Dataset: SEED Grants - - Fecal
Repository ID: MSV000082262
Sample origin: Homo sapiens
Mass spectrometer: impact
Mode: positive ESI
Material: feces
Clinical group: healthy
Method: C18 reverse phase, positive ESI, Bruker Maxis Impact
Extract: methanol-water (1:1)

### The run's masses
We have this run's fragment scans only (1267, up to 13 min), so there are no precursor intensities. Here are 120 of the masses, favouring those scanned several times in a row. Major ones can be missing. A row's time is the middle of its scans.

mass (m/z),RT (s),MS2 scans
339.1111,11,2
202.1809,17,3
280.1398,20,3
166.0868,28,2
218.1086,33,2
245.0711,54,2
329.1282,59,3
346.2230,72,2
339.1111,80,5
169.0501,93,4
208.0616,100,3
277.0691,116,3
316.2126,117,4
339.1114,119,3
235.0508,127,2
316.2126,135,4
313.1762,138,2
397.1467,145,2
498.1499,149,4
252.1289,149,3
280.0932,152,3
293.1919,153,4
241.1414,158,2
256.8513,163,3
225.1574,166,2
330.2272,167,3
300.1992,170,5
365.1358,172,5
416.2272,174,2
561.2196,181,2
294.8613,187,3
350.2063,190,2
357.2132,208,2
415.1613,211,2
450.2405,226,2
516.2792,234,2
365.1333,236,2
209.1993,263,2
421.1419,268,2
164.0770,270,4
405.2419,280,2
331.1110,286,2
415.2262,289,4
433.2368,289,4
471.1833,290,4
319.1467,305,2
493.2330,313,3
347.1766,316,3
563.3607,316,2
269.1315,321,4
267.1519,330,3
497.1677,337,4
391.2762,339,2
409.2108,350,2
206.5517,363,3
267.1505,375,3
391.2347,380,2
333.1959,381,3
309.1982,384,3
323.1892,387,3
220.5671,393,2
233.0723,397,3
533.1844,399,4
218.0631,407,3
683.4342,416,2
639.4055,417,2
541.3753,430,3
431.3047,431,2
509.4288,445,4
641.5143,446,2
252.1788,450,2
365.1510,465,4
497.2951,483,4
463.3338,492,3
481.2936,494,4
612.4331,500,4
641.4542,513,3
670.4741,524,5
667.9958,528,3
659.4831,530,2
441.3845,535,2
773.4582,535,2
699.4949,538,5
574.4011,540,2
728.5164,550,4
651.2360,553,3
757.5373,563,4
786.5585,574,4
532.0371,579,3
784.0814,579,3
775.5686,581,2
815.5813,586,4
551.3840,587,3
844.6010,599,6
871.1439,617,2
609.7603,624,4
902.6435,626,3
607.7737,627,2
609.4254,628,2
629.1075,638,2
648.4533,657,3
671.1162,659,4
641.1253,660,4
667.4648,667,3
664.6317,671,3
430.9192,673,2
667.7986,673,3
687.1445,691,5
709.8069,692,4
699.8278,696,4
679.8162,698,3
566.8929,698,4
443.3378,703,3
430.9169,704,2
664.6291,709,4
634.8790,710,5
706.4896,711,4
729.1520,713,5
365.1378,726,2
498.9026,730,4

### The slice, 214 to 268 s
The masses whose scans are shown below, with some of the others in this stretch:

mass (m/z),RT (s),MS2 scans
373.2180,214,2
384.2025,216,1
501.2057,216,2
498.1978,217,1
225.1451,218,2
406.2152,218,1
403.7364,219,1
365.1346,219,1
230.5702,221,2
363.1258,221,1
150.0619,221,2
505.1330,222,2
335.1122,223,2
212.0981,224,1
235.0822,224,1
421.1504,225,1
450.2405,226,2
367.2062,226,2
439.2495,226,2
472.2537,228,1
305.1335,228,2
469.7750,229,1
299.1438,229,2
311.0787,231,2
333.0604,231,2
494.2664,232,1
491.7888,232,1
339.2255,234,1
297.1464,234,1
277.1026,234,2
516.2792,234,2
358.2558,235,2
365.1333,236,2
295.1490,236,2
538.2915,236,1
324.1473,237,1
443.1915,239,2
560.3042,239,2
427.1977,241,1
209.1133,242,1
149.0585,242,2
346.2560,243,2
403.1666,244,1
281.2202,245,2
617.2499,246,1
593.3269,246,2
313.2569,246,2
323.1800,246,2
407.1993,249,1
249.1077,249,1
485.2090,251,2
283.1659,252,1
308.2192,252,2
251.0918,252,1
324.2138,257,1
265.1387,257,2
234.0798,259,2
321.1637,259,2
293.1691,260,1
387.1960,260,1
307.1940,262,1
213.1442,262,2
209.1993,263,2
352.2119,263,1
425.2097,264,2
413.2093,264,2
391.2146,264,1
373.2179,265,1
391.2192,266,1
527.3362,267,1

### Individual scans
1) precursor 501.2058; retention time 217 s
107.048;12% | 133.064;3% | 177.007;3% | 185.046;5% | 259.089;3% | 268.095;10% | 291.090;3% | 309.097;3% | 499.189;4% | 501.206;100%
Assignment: C25H34NaO9+; most likely C25H34O9 as [M+Na]+. No structure assigned. This scan alone may not settle the call. Confidence 0.82.
Ranked candidates for C25H34O9 [M+Na]+: OCC1OC(OC(CCc2ccc(O)cc2)CC(O)CCc2ccc(O)cc2)C(O)C(O)C1O 0.41 | something else 0.59
Annotated peaks: m/z 501.206 C25H34NaO9+ precursor | m/z 185.046 C8H9O5+

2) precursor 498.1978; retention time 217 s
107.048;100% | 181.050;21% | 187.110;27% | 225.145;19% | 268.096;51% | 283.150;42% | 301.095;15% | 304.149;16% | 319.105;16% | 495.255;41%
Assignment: Ion formula probably C23H32NO11+. Confidence 0.69.
Annotated peaks: m/z 319.105 C13H19O9+ | m/z 283.150 C22H19+ | m/z 268.096 C16H14NO3+ | m/z 187.110 C13H15O+ | m/z 181.050 C9H9O4+ | m/z 107.048 C7H7O+

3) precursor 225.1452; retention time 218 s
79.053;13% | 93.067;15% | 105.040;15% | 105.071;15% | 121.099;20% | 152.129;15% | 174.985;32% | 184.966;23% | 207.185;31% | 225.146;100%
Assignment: Fragments with one fitting formula: 105.071 C8H9+.

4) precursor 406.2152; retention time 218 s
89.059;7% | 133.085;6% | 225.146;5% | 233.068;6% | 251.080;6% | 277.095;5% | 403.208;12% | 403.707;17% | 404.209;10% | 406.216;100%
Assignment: Fragments with one fitting formula: 89.059 C4H9O2+.

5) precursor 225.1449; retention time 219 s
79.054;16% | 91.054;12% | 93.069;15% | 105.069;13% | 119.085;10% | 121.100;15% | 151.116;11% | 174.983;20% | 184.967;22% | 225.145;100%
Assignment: Unassigned.

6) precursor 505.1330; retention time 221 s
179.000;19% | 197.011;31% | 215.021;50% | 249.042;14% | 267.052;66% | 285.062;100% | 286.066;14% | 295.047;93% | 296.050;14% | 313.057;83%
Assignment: Formula candidates: C20H29N2O9S2+ 0.11.

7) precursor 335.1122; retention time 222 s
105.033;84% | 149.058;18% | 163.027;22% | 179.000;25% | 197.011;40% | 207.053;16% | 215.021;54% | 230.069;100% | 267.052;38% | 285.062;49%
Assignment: Reads as metal adduct ion. Confidence 0.52.

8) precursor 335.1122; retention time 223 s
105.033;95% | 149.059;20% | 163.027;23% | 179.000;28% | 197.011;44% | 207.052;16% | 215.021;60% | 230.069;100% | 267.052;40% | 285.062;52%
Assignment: Reads as metal adduct ion. Confidence 0.52.

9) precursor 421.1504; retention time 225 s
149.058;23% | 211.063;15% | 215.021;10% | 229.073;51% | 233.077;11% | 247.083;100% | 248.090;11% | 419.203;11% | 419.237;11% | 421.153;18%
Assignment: Formula candidates: C22H21N4O5+ 0.09.

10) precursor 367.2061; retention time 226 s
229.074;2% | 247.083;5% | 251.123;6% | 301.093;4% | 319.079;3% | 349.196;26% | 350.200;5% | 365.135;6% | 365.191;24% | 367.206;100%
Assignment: Ion formula probably C18H32NaO6+. This scan alone may not settle the call.

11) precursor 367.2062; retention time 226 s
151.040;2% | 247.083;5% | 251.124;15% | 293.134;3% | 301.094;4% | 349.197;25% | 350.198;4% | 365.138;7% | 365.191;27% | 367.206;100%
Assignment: Neutral losses: H2O to 349.197.

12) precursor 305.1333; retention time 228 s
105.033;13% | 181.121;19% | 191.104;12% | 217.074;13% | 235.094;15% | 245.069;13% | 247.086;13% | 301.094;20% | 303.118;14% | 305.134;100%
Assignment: Ion formula probably C15H22NaO5+. This scan alone may not settle the call.

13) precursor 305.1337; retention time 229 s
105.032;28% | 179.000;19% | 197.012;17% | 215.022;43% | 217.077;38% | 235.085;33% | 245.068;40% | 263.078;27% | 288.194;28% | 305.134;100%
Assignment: Ion formula probably C15H22NaO5+. This scan alone may not settle the call. Much of the strong signal is not assigned to this ion.

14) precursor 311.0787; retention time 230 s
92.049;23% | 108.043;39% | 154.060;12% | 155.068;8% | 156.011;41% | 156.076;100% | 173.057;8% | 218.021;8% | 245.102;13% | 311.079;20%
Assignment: C12H14N4O4S, seen as [M+H]+. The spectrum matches Sulfadimethoxine, COc1cc(NS(=O)(=O)c2ccc(N)cc2)nc(OC)n1 (MSI level 2). The spectrum does not separate it from Sulfadoxine (COc1ncnc(NS(=O)(=O)c2ccc(N)cc2)c1OC). Class: Benzene and substituted derivatives.
Annotated peaks: m/z 311.079 C12H15N4O4S+ precursor | m/z 245.102 C12H13N4O2+ | m/z 173.057 C6H9N2O4+ | m/z 156.076 C6H10N3O2+ | m/z 154.060 C6H8N3O2+ | m/z 92.049 C6H6N+

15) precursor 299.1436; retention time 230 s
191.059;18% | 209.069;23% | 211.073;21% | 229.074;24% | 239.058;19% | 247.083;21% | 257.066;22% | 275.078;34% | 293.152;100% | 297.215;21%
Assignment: Reads as metal adduct ion. Confidence 0.53.

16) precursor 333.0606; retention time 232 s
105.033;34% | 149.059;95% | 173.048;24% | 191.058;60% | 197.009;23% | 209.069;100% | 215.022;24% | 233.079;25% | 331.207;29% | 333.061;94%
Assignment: Comes out with scan 14, and the two masses fit one molecule, C12H14N4O4S, as [M+H]+ there and [M+Na]+ here. Likely Sulfadimethoxine, COc1cc(NS(=O)(=O)c2ccc(N)cc2)nc(OC)n1 (C12H14N4O4S, [M+Na]+). Confidence 0.73. Likely class: Benzene and substituted derivatives. Another ion of the same compound would help confirm this.

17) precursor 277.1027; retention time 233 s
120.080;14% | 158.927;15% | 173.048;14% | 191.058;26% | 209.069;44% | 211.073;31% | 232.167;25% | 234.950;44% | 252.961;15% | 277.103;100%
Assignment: Reads as inorganic or metal-containing ion. This scan alone may not settle the call. Confidence 0.67.

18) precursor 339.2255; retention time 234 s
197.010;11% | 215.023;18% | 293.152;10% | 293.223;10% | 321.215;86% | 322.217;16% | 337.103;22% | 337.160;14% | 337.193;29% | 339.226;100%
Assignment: Neutral losses: H2O to 321.215, CH2O2 to 293.223.

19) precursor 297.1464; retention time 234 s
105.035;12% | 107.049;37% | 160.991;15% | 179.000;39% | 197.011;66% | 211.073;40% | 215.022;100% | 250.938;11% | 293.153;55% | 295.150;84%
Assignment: Ion formula probably C19H21O3+. This scan alone may not settle the call. Much of the strong signal is not assigned to this ion.

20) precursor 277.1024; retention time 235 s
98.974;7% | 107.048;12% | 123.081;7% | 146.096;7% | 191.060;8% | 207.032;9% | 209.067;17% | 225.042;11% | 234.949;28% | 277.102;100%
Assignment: Reads as inorganic or metal-containing ion. This scan alone may not settle the call. Confidence 0.68.

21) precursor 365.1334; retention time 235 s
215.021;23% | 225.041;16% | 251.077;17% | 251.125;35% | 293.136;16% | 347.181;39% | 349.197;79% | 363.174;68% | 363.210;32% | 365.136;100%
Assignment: Ion formula probably C20H22NaO5+. Another ion of the same compound would help confirm this.

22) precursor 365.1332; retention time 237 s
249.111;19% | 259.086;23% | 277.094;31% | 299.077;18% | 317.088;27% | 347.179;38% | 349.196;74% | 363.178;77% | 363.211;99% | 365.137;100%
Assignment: Ion formula C20H22NaO5+; adduct and structure open. Another ion of the same compound would help confirm this.

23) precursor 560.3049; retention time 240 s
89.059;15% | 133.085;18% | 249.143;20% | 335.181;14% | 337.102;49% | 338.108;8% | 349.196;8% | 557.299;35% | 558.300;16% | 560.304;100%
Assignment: Fragments with one fitting formula: 89.059 C4H9O2+.

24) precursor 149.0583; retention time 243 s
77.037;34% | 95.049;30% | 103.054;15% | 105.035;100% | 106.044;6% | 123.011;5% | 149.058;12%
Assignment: Ion formula probably C9H9O2+. This scan alone may not settle the call. Confidence 0.70.
Ranked candidates: 2-Hydroxyethyl benzoate, O=C(OCCO)c1ccccc1 as [M+H-H2O]+ 0.15 | Vinyl benzoate, C=COC(=O)c1ccccc1 as [M+H]+ 0.10 | something else 0.75
Annotated peaks: m/z 105.035 C7H5O+ | m/z 103.054 C8H7+ | m/z 95.049 C6H7O+ | m/z 77.037 C6H5+

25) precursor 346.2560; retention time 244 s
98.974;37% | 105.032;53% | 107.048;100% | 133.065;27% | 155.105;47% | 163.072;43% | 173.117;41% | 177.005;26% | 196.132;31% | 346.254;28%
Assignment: Ion formula probably C18H36NO5+. This scan alone may not settle the call.

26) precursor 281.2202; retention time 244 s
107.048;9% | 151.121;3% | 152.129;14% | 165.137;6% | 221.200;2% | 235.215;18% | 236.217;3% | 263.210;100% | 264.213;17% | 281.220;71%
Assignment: Ion formula probably C16H29N2O2+. Confidence 0.50.
Annotated peaks: m/z 281.220 C16H29N2O2+ precursor | m/z 263.210 C16H27N2O+ | m/z 235.215 C15H27N2+ | m/z 165.137 C10H17N2+ | m/z 107.048 C7H7O+

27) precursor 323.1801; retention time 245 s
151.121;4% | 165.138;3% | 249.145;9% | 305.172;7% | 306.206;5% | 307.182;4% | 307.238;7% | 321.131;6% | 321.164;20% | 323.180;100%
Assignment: Ion formula probably C16H28NaO5+. This scan alone may not settle the call.

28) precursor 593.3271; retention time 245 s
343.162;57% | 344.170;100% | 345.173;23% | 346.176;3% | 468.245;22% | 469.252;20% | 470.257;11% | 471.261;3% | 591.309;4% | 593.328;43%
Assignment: Ion formula probably C33H45N4O6+. This scan alone may not settle the call. Confidence 0.80.
Ranked candidates for C33H44N4O6 [M+H]+: CCC1=C(C)C(=O)NC1CC1=NC(=Cc2[nH]c(CC3NC(=O)C(CC)C3C)c(C)c2CCC(=O)O)C(CCC(=O)O)=C1C (in silico) 0.09 | CCC=C(C)C(Cc1[nH]c(C=C2N=C(CC3NC(=O)C(C)=C3CC)C(C)=C2CCC(=O)O)c(CCC(=O)O)c1C)NC=O 0.03 | something else 0.88
Annotated peaks: m/z 593.328 C33H45N4O6+ precursor | m/z 470.257 C27H36NO6+ | m/z 469.252 C30H33N2O3+ | m/z 468.245 C26H34N3O5+

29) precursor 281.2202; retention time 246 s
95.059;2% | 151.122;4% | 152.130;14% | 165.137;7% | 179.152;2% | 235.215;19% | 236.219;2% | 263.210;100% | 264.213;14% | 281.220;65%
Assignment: Ion formula probably C16H29N2O2+. Confidence 0.50.
Annotated peaks: m/z 281.220 C16H29N2O2+ precursor | m/z 263.210 C16H27N2O+ | m/z 235.215 C15H27N2+ | m/z 165.137 C10H17N2+ | m/z 151.122 C9H15N2+

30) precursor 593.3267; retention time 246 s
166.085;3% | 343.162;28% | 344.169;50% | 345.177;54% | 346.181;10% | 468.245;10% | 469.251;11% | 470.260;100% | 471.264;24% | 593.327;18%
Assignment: C33H45N4O6+; most likely C33H44N4O6 as [M+H]+. No structure assigned. Confidence 0.80. Likely class: Tetrapyrroles and derivatives. This scan alone may not settle the call.
Ranked candidates for C33H44N4O6 [M+H]+: CCC1=C(C)C(=O)NC1CC1=NC(=Cc2[nH]c(CC3NC(=O)C(CC)C3C)c(C)c2CCC(=O)O)C(CCC(=O)O)=C1C (in silico) 0.10 | CCC=C(C)C(Cc1[nH]c(C=C2N=C(CC3NC(=O)C(C)=C3CC)C(C)=C2CCC(=O)O)c(CCC(=O)O)c1C)NC=O 0.03 | something else 0.87
Annotated peaks: m/z 470.260 C27H36NO6+ | m/z 469.251 C30H33N2O3+ | m/z 468.245 C26H34N3O5+ | m/z 345.177 C14H25N4O6+

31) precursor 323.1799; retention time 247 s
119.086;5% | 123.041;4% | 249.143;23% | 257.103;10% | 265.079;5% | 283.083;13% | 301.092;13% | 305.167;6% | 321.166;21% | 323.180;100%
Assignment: Ion formula probably C16H28NaO5+. This scan alone may not settle the call.

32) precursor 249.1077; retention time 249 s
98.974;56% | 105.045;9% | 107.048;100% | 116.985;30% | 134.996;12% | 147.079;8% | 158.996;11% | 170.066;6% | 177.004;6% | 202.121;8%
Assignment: Ion formula probably C12H18NaO4+. Another ion of the same compound would help confirm this. Much of the strong signal is not assigned to this ion.

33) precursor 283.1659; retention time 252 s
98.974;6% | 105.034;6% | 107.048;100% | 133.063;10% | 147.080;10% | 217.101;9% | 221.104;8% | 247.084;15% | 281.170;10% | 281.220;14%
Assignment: Formula candidates: C14H23N2O4+ 0.11.

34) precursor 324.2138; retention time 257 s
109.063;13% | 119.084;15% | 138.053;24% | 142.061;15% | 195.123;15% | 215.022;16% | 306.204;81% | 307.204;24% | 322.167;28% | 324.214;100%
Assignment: C18H30NO4+; most likely C18H29NO4 as [M+H]+. No structure assigned. This scan alone may not settle the call. Confidence 0.90.
Annotated peaks: m/z 324.214 C18H30NO4+ precursor | m/z 306.204 C18H28NO3+ | m/z 119.084 C9H11+ | m/z 109.063 C7H9O+

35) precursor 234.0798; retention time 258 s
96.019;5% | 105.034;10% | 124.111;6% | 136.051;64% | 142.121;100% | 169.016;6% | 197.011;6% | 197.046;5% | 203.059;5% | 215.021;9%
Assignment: Formula candidates: C9H16NO4S+ 0.25.

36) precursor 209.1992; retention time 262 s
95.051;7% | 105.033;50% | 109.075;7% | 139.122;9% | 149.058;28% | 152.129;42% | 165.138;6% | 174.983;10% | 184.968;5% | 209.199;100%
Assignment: Ion formula C13H25N2+; adduct and structure open. This scan alone may not settle the call.

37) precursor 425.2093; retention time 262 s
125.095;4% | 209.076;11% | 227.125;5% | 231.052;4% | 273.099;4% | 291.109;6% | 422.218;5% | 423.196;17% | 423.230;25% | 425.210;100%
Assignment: Not annotated.

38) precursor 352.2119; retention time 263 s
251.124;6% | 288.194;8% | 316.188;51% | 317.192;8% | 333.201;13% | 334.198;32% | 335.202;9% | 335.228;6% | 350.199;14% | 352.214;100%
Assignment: Ion formula probably C17H31NNaO5+. Another ion of the same compound would help confirm this. Confidence 0.62.
Annotated peaks: m/z 352.214 C17H31NNaO5+ precursor | m/z 334.198 C17H29NNaO4+ | m/z 288.194 C16H27NNaO2+ | m/z 251.124 C12H20NaO4+

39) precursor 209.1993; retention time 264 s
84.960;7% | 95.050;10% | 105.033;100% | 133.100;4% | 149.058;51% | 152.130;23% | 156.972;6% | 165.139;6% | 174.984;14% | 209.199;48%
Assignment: Ion formula probably C13H25N2+. This scan alone may not settle the call. Much of the strong signal is not assigned to this ion.

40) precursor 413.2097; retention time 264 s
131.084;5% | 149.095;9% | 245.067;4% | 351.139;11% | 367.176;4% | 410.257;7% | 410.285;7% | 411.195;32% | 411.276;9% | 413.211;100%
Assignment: Formula candidates: C23H29N2O5+ 0.08.

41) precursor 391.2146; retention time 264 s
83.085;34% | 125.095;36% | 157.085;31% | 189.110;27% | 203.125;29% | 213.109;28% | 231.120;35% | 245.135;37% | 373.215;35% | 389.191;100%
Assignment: Ion formula probably C20H32NaO6+. Confidence 0.72.
Annotated peaks: m/z 245.135 C10H22NaO5+ | m/z 231.120 C9H20NaO5+ | m/z 213.109 C9H18NaO4+ | m/z 189.110 C9H17O4+ | m/z 83.085 C6H11+

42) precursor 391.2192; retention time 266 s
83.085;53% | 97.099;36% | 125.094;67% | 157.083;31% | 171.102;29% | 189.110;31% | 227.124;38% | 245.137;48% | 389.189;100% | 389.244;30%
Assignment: Fragments with one fitting formula: 97.099 C7H13+, 83.085 C6H11+.

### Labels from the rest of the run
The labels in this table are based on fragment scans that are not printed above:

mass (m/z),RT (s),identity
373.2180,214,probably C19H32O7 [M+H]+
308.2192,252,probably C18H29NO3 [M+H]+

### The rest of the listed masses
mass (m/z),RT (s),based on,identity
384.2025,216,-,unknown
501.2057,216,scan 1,probably C25H34O9 [M+Na]+
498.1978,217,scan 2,tentatively C23H32NO11+
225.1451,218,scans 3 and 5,unknown
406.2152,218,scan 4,unknown
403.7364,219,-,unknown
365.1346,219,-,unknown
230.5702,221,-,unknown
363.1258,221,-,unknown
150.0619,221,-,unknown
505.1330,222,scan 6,unknown
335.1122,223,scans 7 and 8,probably a metal adduct ion
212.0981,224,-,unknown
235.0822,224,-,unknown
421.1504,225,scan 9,unknown
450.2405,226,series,"likely an ethoxylated polymer, in a series with steps of C2H4O"
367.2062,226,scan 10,tentatively C18H32NaO6+
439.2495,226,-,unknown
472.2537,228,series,"likely an ethoxylated polymer, in a series with steps of C2H4O"
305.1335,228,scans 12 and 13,tentatively C15H22NaO5+
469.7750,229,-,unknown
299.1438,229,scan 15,probably a metal adduct ion
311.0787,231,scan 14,"putatively Sulfadimethoxine or an isomer, C12H14N4O4S [M+H]+, often an added standard"
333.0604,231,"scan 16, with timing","probably [M+Na]+ of the molecule that gives 311.0787 (putatively Sulfadimethoxine or an isomer), often an added standard"
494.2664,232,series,"likely an ethoxylated polymer, in a series with steps of C2H4O"
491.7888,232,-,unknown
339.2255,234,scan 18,unknown
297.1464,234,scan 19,tentatively C19H21O3+ (the spectrum may be mixed)
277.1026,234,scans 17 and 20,probably an inorganic or metal-containing ion
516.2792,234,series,"likely an ethoxylated polymer, in a series with steps of C2H4O"
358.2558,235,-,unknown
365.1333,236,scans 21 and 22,tentatively C20H22NaO5+
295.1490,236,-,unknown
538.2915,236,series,"likely an ethoxylated polymer, in a series with steps of C2H4O"
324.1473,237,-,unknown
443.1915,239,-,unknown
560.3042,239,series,"likely an ethoxylated polymer, in a series with steps of C2H4O"
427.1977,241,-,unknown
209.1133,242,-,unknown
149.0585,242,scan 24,tentatively C9H9O2+
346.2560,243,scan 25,tentatively C18H36NO5+
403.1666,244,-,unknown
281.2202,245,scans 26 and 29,tentatively C16H29N2O2+
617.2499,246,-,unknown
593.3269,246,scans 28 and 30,probably C33H44N4O6 [M+H]+
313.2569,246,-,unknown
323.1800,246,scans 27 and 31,tentatively C16H28NaO5+
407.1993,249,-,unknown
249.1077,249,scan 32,tentatively C12H18NaO4+ (the spectrum may be mixed)
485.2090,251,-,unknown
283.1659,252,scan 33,unknown
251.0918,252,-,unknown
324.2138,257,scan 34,probably C18H29NO4 [M+H]+
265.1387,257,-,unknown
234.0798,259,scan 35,unknown
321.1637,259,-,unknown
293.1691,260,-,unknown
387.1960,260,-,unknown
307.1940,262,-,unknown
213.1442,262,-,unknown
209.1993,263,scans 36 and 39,probably C13H25N2+
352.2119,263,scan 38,tentatively C17H31NNaO5+
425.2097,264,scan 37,unknown
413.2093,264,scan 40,unknown
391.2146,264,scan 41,tentatively C20H32NaO6+
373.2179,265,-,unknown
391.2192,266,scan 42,unknown
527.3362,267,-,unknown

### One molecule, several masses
- At 231 s, 2 masses probably come from one molecule, putatively Sulfadimethoxine or an isomer (C12H14N4O4S), often an added standard: 311.0787 [M+H]+ and 333.0604 [M+Na]+.